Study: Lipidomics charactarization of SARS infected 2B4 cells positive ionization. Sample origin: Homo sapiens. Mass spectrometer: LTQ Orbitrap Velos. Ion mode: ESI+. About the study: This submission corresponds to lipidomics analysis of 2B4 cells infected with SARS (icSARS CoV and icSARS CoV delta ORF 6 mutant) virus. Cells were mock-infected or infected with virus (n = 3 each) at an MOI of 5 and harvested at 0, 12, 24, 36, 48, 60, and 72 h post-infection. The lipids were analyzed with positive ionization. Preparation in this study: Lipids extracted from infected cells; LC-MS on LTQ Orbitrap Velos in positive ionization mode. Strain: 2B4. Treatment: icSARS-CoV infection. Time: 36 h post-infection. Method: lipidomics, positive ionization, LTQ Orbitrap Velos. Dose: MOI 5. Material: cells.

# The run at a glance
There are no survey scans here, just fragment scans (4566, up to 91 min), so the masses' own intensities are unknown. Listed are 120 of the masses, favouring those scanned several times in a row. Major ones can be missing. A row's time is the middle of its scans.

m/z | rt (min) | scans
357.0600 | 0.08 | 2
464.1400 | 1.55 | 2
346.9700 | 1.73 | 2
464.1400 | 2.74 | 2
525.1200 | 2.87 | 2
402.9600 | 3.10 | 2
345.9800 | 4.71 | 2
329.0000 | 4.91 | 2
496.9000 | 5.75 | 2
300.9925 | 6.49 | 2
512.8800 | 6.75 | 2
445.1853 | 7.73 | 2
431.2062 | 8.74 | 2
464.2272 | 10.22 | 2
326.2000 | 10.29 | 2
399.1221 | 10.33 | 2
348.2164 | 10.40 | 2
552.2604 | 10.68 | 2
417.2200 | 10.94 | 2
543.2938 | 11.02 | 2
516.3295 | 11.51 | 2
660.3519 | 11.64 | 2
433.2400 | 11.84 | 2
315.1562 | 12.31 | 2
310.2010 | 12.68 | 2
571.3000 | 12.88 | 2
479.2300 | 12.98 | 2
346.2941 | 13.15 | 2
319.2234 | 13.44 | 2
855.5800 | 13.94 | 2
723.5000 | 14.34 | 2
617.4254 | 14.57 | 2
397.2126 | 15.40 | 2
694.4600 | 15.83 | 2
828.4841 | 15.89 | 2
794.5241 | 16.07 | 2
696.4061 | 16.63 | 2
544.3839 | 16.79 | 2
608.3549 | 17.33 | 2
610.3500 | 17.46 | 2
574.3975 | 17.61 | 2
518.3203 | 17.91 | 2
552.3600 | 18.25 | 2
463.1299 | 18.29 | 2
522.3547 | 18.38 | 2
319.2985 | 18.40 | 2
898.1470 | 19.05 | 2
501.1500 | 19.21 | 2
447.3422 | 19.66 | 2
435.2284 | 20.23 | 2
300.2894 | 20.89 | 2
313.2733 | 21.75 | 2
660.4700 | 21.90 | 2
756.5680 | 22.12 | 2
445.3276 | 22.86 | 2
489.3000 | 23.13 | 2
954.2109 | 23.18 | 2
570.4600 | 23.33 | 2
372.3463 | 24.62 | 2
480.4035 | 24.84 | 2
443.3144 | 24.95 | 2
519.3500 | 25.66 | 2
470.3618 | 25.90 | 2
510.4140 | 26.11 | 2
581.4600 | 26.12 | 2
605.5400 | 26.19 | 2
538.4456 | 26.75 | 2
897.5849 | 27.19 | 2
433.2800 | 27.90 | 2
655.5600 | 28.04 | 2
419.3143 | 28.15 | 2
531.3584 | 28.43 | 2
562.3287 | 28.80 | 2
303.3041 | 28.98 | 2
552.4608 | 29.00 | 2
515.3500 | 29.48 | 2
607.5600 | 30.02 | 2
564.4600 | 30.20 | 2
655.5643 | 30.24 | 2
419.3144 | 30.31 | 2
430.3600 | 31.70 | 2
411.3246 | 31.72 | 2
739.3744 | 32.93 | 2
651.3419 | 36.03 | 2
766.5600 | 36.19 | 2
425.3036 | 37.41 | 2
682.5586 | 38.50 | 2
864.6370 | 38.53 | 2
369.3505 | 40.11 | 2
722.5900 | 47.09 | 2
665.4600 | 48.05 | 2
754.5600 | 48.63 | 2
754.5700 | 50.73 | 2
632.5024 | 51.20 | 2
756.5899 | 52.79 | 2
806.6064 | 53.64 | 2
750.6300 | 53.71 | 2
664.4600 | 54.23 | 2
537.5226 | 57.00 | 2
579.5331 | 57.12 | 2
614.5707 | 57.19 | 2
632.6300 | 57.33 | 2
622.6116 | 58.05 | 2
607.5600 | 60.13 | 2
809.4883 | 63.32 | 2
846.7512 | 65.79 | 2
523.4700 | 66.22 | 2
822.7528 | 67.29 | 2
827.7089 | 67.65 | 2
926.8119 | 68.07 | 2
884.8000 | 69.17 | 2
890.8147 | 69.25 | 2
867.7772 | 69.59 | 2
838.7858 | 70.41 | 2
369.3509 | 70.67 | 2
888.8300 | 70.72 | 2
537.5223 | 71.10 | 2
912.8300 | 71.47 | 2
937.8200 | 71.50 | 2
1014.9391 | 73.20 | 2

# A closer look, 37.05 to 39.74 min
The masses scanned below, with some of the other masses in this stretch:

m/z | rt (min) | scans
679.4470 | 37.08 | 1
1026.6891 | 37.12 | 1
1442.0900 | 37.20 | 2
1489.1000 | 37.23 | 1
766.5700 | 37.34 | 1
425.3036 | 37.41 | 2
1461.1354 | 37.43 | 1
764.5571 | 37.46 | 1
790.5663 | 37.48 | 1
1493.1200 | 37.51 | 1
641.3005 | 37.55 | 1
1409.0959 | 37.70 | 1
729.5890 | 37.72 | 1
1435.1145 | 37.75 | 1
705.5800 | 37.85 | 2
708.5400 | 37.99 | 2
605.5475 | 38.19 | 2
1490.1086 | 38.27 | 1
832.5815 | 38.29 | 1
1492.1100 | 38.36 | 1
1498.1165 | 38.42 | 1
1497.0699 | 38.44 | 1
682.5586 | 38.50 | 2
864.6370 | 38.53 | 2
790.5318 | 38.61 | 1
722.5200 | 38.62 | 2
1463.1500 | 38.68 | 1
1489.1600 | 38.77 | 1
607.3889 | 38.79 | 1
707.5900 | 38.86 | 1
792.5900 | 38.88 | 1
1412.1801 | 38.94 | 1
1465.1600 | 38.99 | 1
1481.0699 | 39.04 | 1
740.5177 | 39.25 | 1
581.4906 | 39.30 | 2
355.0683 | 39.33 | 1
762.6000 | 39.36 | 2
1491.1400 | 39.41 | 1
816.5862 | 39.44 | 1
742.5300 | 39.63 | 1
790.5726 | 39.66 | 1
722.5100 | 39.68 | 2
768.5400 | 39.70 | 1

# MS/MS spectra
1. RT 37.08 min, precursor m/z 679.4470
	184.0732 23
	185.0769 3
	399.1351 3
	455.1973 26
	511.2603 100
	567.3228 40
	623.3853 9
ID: Ion C42H64O5P+, likely [M+H]+ of C42H63O5P; structure open. Estimated probability 0.81.
Annotated peaks: 455.1973: C26H32O5P+ | 511.2603: C30H40O5P+ | 567.3228: C34H48O5P+ | 623.3853: C38H56O5P+ (loss of C4H8)

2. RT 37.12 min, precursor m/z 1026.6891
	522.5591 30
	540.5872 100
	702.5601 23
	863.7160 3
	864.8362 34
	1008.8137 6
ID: Best ion formula, uncertain: C52H100NO18+. This scan alone may not settle the call. Some main peaks are unassigned, so the spectrum may be mixed.

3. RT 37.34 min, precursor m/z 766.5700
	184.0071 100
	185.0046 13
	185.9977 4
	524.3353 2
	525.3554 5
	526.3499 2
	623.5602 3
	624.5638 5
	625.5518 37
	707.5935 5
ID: Best ion formula, uncertain: C44H81NO7P+. This scan alone may not settle the call. Estimated probability 0.71.
Annotated peaks: 625.5518: C42H73O3+

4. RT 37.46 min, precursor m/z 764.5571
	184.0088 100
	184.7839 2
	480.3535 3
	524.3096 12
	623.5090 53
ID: Best ion formula, uncertain: C44H79NO7P+. This scan alone may not settle the call.

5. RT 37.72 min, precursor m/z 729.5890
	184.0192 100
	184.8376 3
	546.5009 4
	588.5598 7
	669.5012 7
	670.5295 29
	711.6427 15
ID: Best ion formula, uncertain: C41H82N2O6P+. This scan alone may not settle the call.

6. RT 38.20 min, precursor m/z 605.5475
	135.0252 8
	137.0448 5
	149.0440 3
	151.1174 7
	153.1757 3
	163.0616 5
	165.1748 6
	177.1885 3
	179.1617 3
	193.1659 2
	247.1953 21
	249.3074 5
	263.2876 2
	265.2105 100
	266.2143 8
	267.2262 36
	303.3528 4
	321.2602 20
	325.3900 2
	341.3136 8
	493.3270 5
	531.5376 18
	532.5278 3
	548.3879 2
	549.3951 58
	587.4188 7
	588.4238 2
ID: Ion formula C39H73O4+; adduct and structure open. This scan alone may not settle the call. Some main peaks are unassigned, so the spectrum may be mixed.

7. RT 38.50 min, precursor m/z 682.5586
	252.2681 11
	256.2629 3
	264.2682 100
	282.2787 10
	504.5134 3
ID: Probably HexCer 34:1;O2, C40H77NO8, as [M+H-H2O]+. Estimated probability 0.81.
Annotated peaks: 252.2681: C17H34N+ | 264.2682: C18H34N+ | 282.2787: C18H36NO+

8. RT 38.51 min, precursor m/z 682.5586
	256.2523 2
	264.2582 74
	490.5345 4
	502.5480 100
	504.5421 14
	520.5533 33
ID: Best ion formula, uncertain: C40H76NO7+. This scan alone may not settle the call.

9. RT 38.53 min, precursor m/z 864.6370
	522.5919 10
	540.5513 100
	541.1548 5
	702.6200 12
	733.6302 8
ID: Ion formula C46H90NO13+; adduct and structure open. This scan alone may not settle the call.

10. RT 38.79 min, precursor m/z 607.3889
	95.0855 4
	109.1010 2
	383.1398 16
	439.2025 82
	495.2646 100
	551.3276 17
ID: Ion C38H56O4P+, likely [M+H]+ of C38H55O4P; structure open. Estimated probability 0.88. Likely class: Organic phosphoric acids and derivatives.
Annotated peaks: 383.1398: C22H24O4P+ | 439.2025: C26H32O4P+ | 495.2646: C30H40O4P+ | 551.3276: C34H48O4P+ (loss of C4H8)
Possible structures for C38H55O4P [M+H]+ (probability): CC(C)(C)c1ccc(OP(=O)(Oc2ccc(C(C)(C)C)cc2C(C)(C)C)Oc2ccc(C(C)(C)C)cc2C(C)(C)C)cc1 (in silico): 0.16 | (2-tert-butylphenyl) bis(2,4-ditert-butylphenyl) phosphate, CC(C)(C)c1ccc(OP(=O)(Oc2ccccc2C(C)(C)C)Oc2ccc(C(C)(C)C)cc2C(C)(C)C)c(C(C)(C)C)c1: 0.04 | something else: 0.80

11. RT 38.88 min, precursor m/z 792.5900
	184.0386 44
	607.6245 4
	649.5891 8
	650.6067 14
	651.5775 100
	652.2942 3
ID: Best ion formula, uncertain: C46H83NO7P+.

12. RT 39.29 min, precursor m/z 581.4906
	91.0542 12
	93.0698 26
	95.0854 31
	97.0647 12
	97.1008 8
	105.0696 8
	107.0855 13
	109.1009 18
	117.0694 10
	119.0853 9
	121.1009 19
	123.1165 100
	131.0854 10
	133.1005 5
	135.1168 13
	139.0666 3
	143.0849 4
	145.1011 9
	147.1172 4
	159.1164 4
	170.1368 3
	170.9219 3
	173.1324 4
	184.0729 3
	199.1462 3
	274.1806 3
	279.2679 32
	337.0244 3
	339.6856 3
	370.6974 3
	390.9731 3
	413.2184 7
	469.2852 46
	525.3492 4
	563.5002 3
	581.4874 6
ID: Small ions: 145.1011 C11H13+, 135.1168 C10H15+, 131.0854 C10H11+, 123.1165 C9H15+, 121.1009 C9H13+, 119.0853 C9H11+, 117.0694 C9H9+, 109.1009 C8H13+, 107.0855 C8H11+, 105.0696 C8H9+, 97.1008 C7H13+, 97.0647 C6H9O+, 95.0854 C7H11+, 93.0698 C7H9+, 91.0542 C7H7+.

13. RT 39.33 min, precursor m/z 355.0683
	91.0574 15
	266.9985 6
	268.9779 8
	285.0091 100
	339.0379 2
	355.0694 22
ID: Reads as siloxane background ion. Estimated probability 0.95.

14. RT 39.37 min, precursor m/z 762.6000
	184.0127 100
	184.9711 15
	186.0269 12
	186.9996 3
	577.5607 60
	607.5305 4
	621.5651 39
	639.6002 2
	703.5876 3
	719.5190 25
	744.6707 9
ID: Ion C42H85NO8P+, likely [M+H]+ of C42H84NO8P; structure open. Estimated probability 0.93. Likely class: Glycerophospholipids. This scan alone may not settle the call.
Annotated peaks: 577.5607: C41H71N+• | 607.5305: C38H71O5+

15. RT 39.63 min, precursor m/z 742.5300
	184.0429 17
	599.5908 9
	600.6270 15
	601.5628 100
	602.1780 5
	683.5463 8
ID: Best ion formula, uncertain: C39H78NNaO8P+. This scan alone may not settle the call. Estimated probability 0.72.

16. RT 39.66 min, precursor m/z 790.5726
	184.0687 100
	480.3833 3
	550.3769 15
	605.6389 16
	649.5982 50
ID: Best ion formula, uncertain: C46H81NO7P+. This scan alone may not settle the call. Some main peaks are unassigned, so the spectrum may be mixed.

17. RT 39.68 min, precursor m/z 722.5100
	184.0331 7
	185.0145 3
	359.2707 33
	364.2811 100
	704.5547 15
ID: Best ion formula, uncertain: C41H73NO7P+.

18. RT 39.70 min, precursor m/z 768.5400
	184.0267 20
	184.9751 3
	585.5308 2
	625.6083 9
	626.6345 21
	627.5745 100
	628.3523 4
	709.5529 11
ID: Best ion formula, uncertain: C43H77NO8P+. The selected precursor is its M+2 isotope peak.

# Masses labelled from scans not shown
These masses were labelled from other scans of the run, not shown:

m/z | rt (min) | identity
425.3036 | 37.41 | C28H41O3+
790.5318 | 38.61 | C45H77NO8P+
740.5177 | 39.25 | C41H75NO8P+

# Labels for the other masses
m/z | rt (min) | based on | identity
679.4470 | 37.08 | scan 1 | probably C42H63O5P [M+H]+
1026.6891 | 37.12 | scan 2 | tentatively C52H100NO18+ (the spectrum may be mixed)
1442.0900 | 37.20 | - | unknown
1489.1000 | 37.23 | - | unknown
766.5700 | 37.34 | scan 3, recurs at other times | tentatively C44H81NO7P+ (perhaps background, or a peak's tail)
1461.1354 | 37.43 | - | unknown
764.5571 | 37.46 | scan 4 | tentatively C44H79NO7P+
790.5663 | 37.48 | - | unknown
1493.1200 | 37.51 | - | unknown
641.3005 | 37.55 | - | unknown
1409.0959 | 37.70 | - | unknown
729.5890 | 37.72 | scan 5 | tentatively C41H82N2O6P+
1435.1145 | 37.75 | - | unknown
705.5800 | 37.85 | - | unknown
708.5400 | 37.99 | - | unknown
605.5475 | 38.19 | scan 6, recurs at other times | probably C39H73O4+ (the spectrum may be mixed) (perhaps background, or a peak's tail)
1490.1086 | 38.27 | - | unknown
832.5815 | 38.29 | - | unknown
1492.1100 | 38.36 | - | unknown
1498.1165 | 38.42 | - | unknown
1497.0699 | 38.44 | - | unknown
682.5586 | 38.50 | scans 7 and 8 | likely HexCer 34:1;O2, C40H77NO8 [M+H-H2O]+
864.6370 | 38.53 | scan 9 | probably C46H90NO13+
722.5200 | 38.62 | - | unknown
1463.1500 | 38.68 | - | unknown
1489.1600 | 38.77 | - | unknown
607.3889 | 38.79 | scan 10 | probably C38H55O4P [M+H]+
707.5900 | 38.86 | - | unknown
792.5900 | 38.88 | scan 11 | tentatively C46H83NO7P+
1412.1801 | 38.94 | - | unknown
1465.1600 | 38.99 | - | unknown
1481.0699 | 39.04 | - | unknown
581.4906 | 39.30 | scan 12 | unknown
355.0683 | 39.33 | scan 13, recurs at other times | probably a siloxane background ion (perhaps background, or a peak's tail)
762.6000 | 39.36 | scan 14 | probably C42H84NO8P [M+H]+
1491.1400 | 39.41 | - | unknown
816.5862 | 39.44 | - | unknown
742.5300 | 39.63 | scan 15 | tentatively C39H78NNaO8P+
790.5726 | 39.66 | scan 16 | tentatively C46H81NO7P+ (the spectrum may be mixed)
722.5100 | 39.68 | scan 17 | tentatively C41H73NO7P+
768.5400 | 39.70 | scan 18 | perhaps an isotope peak of C43H77NO8P+